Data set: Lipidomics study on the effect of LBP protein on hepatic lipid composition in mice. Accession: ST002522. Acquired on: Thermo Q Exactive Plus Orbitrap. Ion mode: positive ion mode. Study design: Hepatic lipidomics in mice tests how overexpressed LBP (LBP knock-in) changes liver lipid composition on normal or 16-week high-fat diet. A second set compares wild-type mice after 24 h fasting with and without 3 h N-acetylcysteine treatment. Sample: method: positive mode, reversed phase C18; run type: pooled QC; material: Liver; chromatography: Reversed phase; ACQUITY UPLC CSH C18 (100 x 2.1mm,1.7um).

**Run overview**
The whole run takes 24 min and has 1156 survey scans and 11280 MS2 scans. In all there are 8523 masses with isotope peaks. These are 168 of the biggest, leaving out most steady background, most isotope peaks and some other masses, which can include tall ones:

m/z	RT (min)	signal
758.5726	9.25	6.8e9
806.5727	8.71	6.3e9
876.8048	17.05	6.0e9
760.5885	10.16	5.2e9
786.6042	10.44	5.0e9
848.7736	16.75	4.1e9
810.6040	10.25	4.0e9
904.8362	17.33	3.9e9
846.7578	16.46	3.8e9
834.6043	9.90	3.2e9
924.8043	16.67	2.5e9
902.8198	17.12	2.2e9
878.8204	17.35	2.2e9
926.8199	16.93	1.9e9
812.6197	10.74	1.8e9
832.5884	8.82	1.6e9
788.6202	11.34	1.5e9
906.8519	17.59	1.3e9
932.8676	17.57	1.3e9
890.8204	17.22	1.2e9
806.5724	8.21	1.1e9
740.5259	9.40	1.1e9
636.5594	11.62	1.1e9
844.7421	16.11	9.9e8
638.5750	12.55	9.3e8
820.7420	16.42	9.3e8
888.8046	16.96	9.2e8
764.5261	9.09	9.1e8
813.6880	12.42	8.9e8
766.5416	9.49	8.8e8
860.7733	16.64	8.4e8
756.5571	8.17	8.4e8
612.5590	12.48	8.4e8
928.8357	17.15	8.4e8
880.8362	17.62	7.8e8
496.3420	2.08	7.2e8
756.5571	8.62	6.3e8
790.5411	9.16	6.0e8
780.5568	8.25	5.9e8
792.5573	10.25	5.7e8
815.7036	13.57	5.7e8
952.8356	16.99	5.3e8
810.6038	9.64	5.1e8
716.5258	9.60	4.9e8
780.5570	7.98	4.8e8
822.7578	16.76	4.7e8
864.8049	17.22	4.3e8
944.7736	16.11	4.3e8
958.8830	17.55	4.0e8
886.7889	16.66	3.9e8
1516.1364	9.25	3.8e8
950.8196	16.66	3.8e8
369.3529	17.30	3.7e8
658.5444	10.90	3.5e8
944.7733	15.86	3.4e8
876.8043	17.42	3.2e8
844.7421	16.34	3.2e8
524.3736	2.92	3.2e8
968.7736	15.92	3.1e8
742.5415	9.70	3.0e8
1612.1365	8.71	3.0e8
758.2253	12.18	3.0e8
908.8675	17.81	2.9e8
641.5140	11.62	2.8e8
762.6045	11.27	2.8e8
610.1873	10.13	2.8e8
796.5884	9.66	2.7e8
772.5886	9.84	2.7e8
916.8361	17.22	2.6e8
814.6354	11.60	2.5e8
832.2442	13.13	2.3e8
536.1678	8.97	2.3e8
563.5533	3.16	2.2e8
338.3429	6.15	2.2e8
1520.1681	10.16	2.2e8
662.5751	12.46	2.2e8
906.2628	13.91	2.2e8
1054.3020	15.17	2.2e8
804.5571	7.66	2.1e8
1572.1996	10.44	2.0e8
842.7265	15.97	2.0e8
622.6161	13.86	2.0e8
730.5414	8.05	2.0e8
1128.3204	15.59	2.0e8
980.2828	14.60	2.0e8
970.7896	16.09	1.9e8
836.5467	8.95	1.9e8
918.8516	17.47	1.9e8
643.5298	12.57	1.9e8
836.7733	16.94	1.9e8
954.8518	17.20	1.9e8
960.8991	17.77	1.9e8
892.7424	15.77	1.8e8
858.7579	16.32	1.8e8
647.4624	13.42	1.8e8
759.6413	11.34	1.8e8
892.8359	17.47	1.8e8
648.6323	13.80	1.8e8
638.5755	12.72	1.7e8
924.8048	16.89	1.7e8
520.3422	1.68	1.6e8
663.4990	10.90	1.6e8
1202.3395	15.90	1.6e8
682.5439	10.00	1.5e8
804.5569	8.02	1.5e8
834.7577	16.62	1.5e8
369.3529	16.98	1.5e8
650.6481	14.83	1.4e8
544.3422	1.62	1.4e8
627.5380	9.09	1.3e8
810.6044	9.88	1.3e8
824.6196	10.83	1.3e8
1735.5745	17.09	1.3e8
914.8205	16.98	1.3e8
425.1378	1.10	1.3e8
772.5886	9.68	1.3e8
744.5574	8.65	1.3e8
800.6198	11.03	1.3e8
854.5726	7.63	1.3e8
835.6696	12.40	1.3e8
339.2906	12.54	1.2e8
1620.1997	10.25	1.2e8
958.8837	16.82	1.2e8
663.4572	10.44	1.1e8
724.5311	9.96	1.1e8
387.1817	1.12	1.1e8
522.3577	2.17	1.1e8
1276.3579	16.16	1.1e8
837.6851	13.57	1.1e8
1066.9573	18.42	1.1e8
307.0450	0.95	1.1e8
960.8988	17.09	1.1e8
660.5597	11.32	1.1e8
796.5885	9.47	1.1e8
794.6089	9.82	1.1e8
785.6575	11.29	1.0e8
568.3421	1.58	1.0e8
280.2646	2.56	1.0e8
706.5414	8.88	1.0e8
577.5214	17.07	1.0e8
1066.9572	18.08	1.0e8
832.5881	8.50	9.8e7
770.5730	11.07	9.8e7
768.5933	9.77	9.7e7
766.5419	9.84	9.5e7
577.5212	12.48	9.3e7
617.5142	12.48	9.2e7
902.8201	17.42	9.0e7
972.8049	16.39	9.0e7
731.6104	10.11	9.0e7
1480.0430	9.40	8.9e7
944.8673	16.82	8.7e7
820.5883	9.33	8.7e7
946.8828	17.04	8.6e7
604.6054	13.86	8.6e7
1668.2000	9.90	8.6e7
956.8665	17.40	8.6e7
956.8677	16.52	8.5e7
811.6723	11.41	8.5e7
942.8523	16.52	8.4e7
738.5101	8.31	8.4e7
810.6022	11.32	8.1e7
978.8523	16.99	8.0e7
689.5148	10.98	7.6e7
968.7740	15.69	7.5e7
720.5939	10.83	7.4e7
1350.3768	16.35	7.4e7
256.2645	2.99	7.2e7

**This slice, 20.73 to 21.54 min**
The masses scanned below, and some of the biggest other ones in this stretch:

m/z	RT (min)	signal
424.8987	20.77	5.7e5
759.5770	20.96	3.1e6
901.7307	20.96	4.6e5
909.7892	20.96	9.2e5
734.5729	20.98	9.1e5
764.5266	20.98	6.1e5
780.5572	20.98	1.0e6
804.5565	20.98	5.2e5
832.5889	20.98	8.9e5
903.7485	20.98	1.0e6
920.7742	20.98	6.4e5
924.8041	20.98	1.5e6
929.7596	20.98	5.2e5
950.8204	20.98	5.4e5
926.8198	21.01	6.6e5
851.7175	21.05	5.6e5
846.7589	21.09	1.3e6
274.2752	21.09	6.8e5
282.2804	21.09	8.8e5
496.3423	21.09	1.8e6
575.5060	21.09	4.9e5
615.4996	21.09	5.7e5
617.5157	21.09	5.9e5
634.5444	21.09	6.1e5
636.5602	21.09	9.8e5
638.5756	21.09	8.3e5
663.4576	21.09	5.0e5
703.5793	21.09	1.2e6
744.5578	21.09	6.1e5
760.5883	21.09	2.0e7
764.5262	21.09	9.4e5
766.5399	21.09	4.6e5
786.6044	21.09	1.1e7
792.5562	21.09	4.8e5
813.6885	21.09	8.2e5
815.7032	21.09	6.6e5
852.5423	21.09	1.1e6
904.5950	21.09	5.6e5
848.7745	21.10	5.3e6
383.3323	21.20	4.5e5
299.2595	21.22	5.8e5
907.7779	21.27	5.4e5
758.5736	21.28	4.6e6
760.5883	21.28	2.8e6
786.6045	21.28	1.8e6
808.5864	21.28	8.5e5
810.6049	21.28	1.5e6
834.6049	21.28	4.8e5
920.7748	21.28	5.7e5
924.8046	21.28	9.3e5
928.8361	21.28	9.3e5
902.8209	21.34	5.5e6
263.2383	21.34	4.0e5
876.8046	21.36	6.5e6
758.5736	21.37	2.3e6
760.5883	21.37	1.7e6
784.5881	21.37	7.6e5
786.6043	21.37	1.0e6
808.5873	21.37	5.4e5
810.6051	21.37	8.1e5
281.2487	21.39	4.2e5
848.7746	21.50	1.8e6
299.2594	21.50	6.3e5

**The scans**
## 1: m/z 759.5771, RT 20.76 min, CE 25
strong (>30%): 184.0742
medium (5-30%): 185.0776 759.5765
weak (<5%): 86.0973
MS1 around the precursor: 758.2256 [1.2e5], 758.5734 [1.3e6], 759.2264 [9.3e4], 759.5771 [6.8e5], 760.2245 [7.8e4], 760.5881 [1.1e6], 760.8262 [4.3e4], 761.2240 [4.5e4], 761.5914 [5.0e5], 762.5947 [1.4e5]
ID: Lipid PC 34:2 (C42H80NO8P, [M+H]+); chains and positions are not fixed. What was isolated is the M+1 isotope of that ion.

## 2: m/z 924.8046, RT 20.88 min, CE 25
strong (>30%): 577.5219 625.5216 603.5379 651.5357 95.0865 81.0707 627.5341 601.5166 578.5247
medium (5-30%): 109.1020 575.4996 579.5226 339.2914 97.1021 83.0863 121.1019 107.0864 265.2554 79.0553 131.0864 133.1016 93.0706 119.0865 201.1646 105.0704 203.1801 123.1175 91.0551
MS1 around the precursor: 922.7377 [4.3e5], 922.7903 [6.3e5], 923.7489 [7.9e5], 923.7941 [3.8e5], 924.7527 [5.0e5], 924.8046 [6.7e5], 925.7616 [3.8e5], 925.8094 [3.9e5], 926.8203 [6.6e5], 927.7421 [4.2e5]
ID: Tentative composition C59H106NO6+.
Annotated peaks:
- m/z 625.5216 C41H69O4+
- m/z 603.5379 C39H71O4+
- m/z 577.5219 C37H69O4+
- m/z 339.2914 C21H39O3+
- m/z 265.2554 C18H33O+
- m/z 203.1801 C15H23+
- m/z 201.1646 C15H21+
- m/z 133.1016 C10H13+
- m/z 131.0864 C10H11+
- m/z 123.1175 C9H15+
- m/z 119.0865 C9H11+
- m/z 109.1020 C8H13+
- m/z 107.0864 C8H11+
- m/z 105.0704 C8H9+
- m/z 97.1021 C7H13+
- m/z 95.0865 C7H11+
- m/z 93.0706 C7H9+
- m/z 91.0551 C7H7+
- m/z 83.0863 C6H11+
- m/z 81.0707 C6H9+
- m/z 79.0553 C6H7+

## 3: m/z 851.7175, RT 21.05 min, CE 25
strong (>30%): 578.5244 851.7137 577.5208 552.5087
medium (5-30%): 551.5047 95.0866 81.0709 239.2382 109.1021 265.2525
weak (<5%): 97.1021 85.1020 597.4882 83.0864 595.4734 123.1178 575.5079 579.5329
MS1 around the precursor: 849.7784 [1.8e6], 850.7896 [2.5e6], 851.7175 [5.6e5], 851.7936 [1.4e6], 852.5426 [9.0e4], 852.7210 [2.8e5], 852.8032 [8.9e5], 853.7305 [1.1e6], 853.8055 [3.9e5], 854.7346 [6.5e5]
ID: Tentative composition C53H96NaO6+. This ion alone may not settle the call. The spectrum may be mixed.

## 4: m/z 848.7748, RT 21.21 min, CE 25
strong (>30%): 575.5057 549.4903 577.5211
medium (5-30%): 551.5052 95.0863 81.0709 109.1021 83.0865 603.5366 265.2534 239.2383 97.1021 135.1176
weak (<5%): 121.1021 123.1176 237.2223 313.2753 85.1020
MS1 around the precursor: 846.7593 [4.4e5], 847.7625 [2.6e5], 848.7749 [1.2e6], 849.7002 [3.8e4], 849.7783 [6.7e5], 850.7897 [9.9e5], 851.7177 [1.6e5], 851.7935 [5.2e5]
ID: Level 3: TG 50:2 | C53H98O6 | [M+NH4]+. Only the total of carbons and double bonds is known.
Annotated peaks:
- m/z 575.5057 C37H67O4+
- m/z 549.4903 C35H65O4+
- m/z 239.2383 C16H31O+
- m/z 135.1176 C10H15+
- m/z 123.1176 C9H15+
- m/z 109.1021 C8H13+
- m/z 97.1021 C7H13+
- m/z 95.0863 C7H11+
- m/z 83.0865 C6H11+
- m/z 81.0709 C6H9+

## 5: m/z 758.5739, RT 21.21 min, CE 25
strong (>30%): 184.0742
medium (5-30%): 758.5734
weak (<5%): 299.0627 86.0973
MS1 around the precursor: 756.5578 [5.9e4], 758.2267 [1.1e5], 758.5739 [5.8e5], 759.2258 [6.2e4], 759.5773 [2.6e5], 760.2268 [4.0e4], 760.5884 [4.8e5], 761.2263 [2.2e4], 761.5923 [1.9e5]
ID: PC 34:2, C42H80NO8P, [M+H]+; phosphatidylcholine by its class-specific fragments.
Annotated peaks:
- m/z 758.5734 C42H81NO8P+ precursor
- m/z 184.0742 C5H15NO4P+

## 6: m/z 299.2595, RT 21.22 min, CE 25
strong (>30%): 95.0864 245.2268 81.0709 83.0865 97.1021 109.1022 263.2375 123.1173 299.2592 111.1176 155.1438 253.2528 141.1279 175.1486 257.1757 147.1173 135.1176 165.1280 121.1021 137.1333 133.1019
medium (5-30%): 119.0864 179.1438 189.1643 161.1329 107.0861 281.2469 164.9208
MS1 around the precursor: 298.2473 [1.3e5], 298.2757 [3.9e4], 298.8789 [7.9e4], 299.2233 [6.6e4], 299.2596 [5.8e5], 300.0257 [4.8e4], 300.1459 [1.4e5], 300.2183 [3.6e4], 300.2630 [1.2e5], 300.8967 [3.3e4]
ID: Ion formula C18H35O3+; adduct and structure open.
Annotated peaks:
- m/z 299.2592 C18H35O3+ precursor
- m/z 161.1329 C12H17+
- m/z 155.1438 C10H19O+
- m/z 147.1173 C11H15+
- m/z 141.1279 C9H17O+
- m/z 137.1333 C10H17+
- m/z 135.1176 C10H15+
- m/z 133.1019 C10H13+
- m/z 123.1173 C9H15+
- m/z 119.0864 C9H11+
- m/z 111.1176 C8H15+
- m/z 109.1022 C8H13+
- m/z 107.0861 C8H11+
- m/z 97.1021 C7H13+
- m/z 95.0864 C7H11+
- m/z 83.0865 C6H11+
- m/z 81.0709 C6H9+

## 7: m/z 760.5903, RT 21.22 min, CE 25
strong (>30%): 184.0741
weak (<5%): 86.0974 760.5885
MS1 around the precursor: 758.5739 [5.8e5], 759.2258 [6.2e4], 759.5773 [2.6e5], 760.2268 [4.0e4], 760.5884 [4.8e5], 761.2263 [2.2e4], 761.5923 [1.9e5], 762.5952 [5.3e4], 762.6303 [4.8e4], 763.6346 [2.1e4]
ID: Level 3: PC 34:1 | C42H82NO8P | [M+H]+. Only the total of carbons and double bonds is known.
Annotated peaks:
- m/z 760.5885 C42H83NO8P+ precursor
- m/z 184.0741 C5H15NO4P+
- m/z 86.0974 C5H12N+

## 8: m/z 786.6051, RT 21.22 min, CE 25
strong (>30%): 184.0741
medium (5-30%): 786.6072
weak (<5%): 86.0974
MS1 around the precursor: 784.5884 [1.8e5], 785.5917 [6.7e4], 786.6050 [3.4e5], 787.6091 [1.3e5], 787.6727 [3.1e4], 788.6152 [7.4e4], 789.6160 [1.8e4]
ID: Ion formula C44H85NO8P+; adduct and structure open. Likely class: Glycerophospholipids.
Annotated peaks:
- m/z 786.6072 C44H85NO8P+ precursor
- m/z 184.0741 C5H15NO4P+

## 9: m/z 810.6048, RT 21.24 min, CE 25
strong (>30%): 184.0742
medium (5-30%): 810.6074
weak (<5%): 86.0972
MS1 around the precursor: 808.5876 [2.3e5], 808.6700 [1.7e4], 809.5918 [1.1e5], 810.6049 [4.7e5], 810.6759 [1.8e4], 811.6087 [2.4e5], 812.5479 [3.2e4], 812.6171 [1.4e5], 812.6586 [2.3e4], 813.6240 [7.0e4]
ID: C46H85NO8P+; most likely C46H84NO8P as [M+H]+. No structure assigned. Likely class: Glycerophospholipids.
Annotated peaks:
- m/z 810.6074 C46H85NO8P+ precursor
- m/z 184.0742 C5H15NO4P+

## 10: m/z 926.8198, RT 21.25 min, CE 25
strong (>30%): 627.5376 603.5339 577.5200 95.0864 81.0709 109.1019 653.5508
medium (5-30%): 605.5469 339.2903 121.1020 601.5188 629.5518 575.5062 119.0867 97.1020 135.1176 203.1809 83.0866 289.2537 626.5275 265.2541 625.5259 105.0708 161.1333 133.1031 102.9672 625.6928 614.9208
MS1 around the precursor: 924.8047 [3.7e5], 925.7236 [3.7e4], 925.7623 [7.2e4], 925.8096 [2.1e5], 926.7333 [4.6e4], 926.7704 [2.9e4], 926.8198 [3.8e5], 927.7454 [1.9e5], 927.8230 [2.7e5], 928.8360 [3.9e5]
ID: C59H108NO6+; most likely C59H104O6 as [M+NH4]+. No structure assigned. Likely class: Glycerolipids.
Annotated peaks:
- m/z 627.5376 C41H71O4+
- m/z 625.5259 C41H69O4+
- m/z 575.5062 C37H67O4+
- m/z 265.2541 C18H33O+
- m/z 203.1809 C15H23+
- m/z 161.1333 C12H17+
- m/z 135.1176 C10H15+
- m/z 133.1031 C10H13+
- m/z 119.0867 C9H11+
- m/z 109.1019 C8H13+
- m/z 105.0708 C8H9+
- m/z 97.1020 C7H13+
- m/z 95.0864 C7H11+
- m/z 83.0866 C6H11+
- m/z 81.0709 C6H9+

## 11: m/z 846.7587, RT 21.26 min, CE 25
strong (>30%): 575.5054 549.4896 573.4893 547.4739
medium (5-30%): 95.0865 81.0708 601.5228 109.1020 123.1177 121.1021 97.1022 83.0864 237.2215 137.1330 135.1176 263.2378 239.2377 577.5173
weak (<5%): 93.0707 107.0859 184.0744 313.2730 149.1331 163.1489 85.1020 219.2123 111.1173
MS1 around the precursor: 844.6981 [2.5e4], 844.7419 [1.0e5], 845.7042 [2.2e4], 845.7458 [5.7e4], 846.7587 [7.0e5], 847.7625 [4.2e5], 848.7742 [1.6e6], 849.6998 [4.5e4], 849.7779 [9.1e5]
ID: triacylglycerol; TG 50:3; C53H96O6; [M+NH4]+. Only the total of carbons and double bonds is known.
Annotated peaks:
- m/z 601.5228 C39H69O4+
- m/z 137.1330 C10H17+
- m/z 135.1176 C10H15+
- m/z 123.1177 C9H15+
- m/z 109.1020 C8H13+
- m/z 107.0859 C8H11+
- m/z 97.1022 C7H13+
- m/z 95.0865 C7H11+
- m/z 93.0707 C7H9+
- m/z 83.0864 C6H11+
- m/z 81.0708 C6H9+

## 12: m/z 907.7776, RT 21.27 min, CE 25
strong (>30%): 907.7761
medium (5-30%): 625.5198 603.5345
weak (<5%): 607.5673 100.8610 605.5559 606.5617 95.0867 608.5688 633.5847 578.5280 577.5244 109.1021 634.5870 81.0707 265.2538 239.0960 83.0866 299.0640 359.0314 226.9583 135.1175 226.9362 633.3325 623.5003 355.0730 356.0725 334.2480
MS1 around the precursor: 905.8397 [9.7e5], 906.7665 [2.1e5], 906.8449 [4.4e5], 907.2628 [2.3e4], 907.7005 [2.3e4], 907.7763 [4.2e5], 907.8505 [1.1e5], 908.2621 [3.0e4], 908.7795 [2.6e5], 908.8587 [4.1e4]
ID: C57H104NaO6+; most likely C57H104O6 as [M+Na]+. No structure assigned. Likely class: Glycerolipids.
Annotated peaks:
- m/z 907.7761 C57H104NaO6+ precursor
- m/z 625.5198 C39H70NaO4+
- m/z 607.5673 C37H76NaO4+
- m/z 605.5559 C39H73O4+
- m/z 577.5244 C37H69O4+
- m/z 265.2538 C18H33O+
- m/z 135.1175 C10H15+
- m/z 109.1021 C8H13+
- m/z 95.0867 C7H11+
- m/z 83.0866 C6H11+
- m/z 81.0707 C6H9+

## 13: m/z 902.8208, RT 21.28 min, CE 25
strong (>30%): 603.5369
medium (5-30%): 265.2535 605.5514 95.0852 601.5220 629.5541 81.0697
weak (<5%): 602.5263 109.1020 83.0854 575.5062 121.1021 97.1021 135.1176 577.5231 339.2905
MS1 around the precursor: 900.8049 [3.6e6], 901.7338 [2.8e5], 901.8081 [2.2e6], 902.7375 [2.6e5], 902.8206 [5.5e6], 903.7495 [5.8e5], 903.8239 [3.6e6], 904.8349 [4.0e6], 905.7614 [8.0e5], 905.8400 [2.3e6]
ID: [M+NH4]+ of TG 54:3, C57H104O6 (rule-based lipid annotation). Only the total of carbons and double bonds is known.
Annotated peaks:
- m/z 629.5541 C41H73O4+
- m/z 601.5220 C39H69O4+
- m/z 575.5062 C37H67O4+
- m/z 109.1020 C8H13+
- m/z 83.0854 C6H11+
- m/z 81.0697 C6H9+

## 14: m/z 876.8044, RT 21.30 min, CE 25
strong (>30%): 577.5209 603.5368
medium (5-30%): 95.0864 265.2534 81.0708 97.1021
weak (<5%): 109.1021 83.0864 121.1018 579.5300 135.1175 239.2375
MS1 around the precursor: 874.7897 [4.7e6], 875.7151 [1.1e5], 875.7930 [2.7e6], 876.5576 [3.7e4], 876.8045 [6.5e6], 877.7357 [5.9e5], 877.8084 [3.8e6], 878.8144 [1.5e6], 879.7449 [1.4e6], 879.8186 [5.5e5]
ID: triacylglycerol; TG 52:2; C55H102O6; [M+NH4]+. Only the total of carbons and double bonds is known.
Annotated peaks:
- m/z 109.1021 C8H13+
- m/z 97.1021 C7H13+
- m/z 95.0864 C7H11+
- m/z 83.0864 C6H11+
- m/z 81.0708 C6H9+

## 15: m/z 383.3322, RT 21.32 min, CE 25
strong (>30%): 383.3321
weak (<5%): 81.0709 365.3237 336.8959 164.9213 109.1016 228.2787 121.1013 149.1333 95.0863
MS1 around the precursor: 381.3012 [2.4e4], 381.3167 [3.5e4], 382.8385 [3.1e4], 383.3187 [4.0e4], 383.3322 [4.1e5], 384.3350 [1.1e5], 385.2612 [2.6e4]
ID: Ion formula C27H43O+; adduct and structure open. Likely class: Steroids and steroid derivatives.
Candidates, with the chance of each:
- 7-Oxocholesterol, CC(C)CCCC(C)C1CCC2C3C(=O)C=C4CC(O)CCC4(C)C3CCC12C as [M+H-H2O]+, p=0.18
- CC(C)CCCC(C)C1CCC2C3C(C=O)=C4C=CCCC4(C)C3CCC12C as [M+H]+, p=0.06
- C=C1C=C2CC(C)CCC2(C)C2CCC3(C)C(C(C)CCC(C)=O)CCC3C12 as [M+H]+, p=0.05
- not listed, p=0.71
Annotated peaks:
- m/z 383.3321 C27H43O+ precursor
- m/z 365.3237 C27H41+ (H2O lost)
- m/z 149.1333 C11H17+
- m/z 109.1016 C8H13+
- m/z 95.0863 C7H11+
- m/z 81.0709 C6H9+

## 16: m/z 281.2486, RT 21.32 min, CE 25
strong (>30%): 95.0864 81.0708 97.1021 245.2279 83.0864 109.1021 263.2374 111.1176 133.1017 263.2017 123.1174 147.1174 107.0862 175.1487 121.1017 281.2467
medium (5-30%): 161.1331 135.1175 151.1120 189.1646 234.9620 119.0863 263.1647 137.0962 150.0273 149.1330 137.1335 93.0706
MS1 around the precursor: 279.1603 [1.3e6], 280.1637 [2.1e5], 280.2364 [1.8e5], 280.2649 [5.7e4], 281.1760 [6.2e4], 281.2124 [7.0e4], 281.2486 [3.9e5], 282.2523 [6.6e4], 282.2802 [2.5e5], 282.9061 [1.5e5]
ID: Ion formula C18H33O2+; adduct and structure open.
Annotated peaks:
- m/z 281.2467 C18H33O2+ precursor
- m/z 245.2279 C18H29+ (2 H2O lost)
- m/z 149.1330 C11H17+
- m/z 147.1174 C11H15+
- m/z 137.1335 C10H17+
- m/z 135.1175 C10H15+
- m/z 133.1017 C10H13+
- m/z 123.1174 C9H15+
- m/z 119.0863 C9H11+
- m/z 111.1176 C8H15+
- m/z 109.1021 C8H13+
- m/z 107.0862 C8H11+
- m/z 97.1021 C7H13+
- m/z 95.0864 C7H11+
- m/z 93.0706 C7H9+
- m/z 83.0864 C6H11+
- m/z 81.0708 C6H9+

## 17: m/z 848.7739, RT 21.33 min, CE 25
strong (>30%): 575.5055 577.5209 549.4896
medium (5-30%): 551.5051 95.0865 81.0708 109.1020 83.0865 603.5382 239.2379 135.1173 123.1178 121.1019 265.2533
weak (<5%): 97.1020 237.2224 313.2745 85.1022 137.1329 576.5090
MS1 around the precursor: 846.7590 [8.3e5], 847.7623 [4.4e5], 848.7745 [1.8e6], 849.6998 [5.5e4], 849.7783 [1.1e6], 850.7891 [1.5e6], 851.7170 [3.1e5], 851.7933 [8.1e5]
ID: triacylglycerol; TG 50:2; C53H98O6; [M+NH4]+. Sum composition; the individual chains are not resolved.
Annotated peaks:
- m/z 603.5382 C39H71O4+
- m/z 237.2224 C16H29O+
- m/z 135.1173 C10H15+
- m/z 123.1178 C9H15+
- m/z 109.1020 C8H13+
- m/z 97.1020 C7H13+
- m/z 95.0865 C7H11+
- m/z 83.0865 C6H11+
- m/z 81.0708 C6H9+

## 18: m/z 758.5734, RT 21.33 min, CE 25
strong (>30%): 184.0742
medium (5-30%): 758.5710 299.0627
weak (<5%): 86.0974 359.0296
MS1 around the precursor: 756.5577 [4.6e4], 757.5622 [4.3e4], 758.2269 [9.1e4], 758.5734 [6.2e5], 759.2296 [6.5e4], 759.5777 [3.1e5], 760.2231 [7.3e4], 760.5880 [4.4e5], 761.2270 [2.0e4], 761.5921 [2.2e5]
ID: PC 34:2, C42H80NO8P, [M+H]+; phosphatidylcholine by its class-specific fragments. Sum composition; the individual chains are not resolved.
Annotated peaks:
- m/z 758.5710 C42H81NO8P+ precursor
- m/z 184.0742 C5H15NO4P+
- m/z 86.0974 C5H12N+

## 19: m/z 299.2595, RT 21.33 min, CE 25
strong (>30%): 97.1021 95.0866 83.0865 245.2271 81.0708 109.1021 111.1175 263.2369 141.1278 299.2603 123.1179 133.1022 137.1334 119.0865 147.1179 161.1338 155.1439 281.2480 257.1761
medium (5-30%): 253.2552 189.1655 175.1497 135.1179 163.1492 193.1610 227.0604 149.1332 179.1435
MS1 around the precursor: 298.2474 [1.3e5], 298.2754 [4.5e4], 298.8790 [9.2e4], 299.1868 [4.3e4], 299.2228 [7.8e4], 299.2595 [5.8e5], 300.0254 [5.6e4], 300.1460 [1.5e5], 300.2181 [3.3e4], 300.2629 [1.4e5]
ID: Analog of FA 18:2; mass difference +18.0106, +H2O. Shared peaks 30, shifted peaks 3. That gives C18H35O3+. Most simply water added: a hydrated form, or a less dehydrated ion of the same compound, position undetermined. The link is tentative.
Annotated peaks:
- m/z 299.2603 C18H35O3+ precursor
- m/z 163.1492 C12H19+
- m/z 161.1338 C12H17+
- m/z 155.1439 C10H19O+
- m/z 149.1332 C11H17+
- m/z 147.1179 C11H15+
- m/z 141.1278 C9H17O+
- m/z 137.1334 C10H17+
- m/z 135.1179 C10H15+
- m/z 133.1022 C10H13+
- m/z 123.1179 C9H15+
- m/z 119.0865 C9H11+
- m/z 111.1175 C8H15+
- m/z 109.1021 C8H13+
- m/z 97.1021 C7H13+
- m/z 95.0866 C7H11+
- m/z 83.0865 C6H11+
- m/z 81.0708 C6H9+

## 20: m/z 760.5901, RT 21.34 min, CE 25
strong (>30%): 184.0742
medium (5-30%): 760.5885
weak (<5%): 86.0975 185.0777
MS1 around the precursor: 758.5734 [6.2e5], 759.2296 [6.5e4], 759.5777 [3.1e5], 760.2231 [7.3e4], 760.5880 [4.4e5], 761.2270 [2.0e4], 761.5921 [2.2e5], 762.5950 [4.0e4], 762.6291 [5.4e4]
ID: PC 34:1, C42H82NO8P, [M+H]+; phosphatidylcholine by its class-specific fragments. Only the total of carbons and double bonds is known.
Annotated peaks:
- m/z 760.5885 C42H83NO8P+ precursor
- m/z 184.0742 C5H15NO4P+
- m/z 86.0975 C5H12N+

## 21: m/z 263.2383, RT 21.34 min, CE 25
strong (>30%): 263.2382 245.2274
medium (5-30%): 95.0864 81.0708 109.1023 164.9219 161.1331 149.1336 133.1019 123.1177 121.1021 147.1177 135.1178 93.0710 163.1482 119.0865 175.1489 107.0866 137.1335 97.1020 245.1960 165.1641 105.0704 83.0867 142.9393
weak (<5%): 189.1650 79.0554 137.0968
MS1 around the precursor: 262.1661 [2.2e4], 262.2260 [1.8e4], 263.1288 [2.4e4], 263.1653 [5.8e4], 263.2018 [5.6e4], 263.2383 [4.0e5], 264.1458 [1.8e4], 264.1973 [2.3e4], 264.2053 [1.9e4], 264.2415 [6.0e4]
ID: Ion formula C18H31O+; adduct and structure open. Likely class: Fatty Acyls.
Annotated peaks:
- m/z 263.2382 C18H31O+ precursor
- m/z 245.2274 C18H29+ (H2O lost)
- m/z 189.1650 C14H21+ (C4H10O lost)
- m/z 175.1489 C13H19+ (C5H12O lost)
- m/z 161.1331 C12H17+
- m/z 149.1336 C11H17+
- m/z 147.1177 C11H15+
- m/z 137.1335 C10H17+
- m/z 137.0968 C9H13O+
- m/z 135.1178 C10H15+
- m/z 133.1019 C10H13+
- m/z 123.1177 C9H15+
- m/z 119.0865 C9H11+
- m/z 109.1023 C8H13+
- m/z 107.0866 C8H11+
- m/z 105.0704 C8H9+
- m/z 97.1020 C7H13+
- m/z 95.0864 C7H11+
- m/z 93.0710 C7H9+
- m/z 83.0867 C6H11+
- m/z 81.0708 C6H9+
- m/z 79.0554 C6H7+

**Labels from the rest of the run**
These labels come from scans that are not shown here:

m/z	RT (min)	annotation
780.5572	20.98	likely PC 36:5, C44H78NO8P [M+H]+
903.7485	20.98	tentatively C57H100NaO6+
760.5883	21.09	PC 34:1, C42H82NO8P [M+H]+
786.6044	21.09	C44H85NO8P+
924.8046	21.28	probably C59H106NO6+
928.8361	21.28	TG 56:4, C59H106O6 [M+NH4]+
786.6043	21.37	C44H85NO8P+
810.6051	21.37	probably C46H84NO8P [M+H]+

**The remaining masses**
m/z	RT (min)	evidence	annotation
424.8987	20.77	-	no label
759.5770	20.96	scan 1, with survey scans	probably an isotope peak of 758.5734
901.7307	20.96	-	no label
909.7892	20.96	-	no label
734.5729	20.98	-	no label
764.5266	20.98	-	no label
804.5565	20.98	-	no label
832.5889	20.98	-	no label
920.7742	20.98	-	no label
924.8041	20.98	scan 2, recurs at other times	tentatively C59H106NO6+ (perhaps background, or a peak's tail)
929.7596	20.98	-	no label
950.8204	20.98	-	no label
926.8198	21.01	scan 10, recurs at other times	probably C59H104O6 [M+NH4]+ (perhaps background, or a peak's tail)
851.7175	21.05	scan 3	tentatively C53H96NaO6+ (the spectrum may be mixed)
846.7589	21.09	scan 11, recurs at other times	TG 50:3, C53H96O6 [M+NH4]+ (perhaps background, or a peak's tail)
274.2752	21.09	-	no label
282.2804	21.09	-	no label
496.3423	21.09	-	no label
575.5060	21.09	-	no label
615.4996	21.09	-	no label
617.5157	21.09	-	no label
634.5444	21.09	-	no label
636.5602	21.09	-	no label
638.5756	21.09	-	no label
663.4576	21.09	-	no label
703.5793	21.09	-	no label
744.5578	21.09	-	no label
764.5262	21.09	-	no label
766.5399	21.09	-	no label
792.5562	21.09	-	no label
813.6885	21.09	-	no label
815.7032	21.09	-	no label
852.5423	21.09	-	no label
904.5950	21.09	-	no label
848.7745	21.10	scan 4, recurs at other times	TG 50:2, C53H98O6 [M+NH4]+ (perhaps background, or a peak's tail)
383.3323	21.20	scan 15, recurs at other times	C27H43O+ (perhaps background, or a peak's tail)
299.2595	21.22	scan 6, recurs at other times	C18H35O3+ (perhaps background, or a peak's tail)
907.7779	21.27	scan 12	probably C57H104O6 [M+Na]+
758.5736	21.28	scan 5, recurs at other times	PC 34:2, C42H80NO8P [M+H]+ (perhaps background, or a peak's tail)
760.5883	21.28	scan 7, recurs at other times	PC 34:1, C42H82NO8P [M+H]+ (perhaps background, or a peak's tail)
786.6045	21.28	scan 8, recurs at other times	C44H85NO8P+ (perhaps background, or a peak's tail)
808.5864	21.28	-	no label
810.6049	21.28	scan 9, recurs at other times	probably C46H84NO8P [M+H]+ (perhaps background, or a peak's tail)
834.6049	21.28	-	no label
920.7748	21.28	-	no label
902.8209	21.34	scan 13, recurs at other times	TG 54:3, C57H104O6 [M+NH4]+ (perhaps background, or a peak's tail)
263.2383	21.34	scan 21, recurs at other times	C18H31O+ (perhaps background, or a peak's tail)
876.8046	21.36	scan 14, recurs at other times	TG 52:2, C55H102O6 [M+NH4]+ (perhaps background, or a peak's tail)
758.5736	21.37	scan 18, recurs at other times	PC 34:2, C42H80NO8P [M+H]+ (perhaps background, or a peak's tail)
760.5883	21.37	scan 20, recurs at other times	PC 34:1, C42H82NO8P [M+H]+ (perhaps background, or a peak's tail)
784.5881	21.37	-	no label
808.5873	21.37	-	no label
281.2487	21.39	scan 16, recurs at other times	C18H33O2+ (perhaps background, or a peak's tail)
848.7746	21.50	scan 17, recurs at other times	TG 50:2, C53H98O6 [M+NH4]+ (perhaps background, or a peak's tail)
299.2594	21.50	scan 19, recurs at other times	C18H35O3+ (perhaps background, or a peak's tail)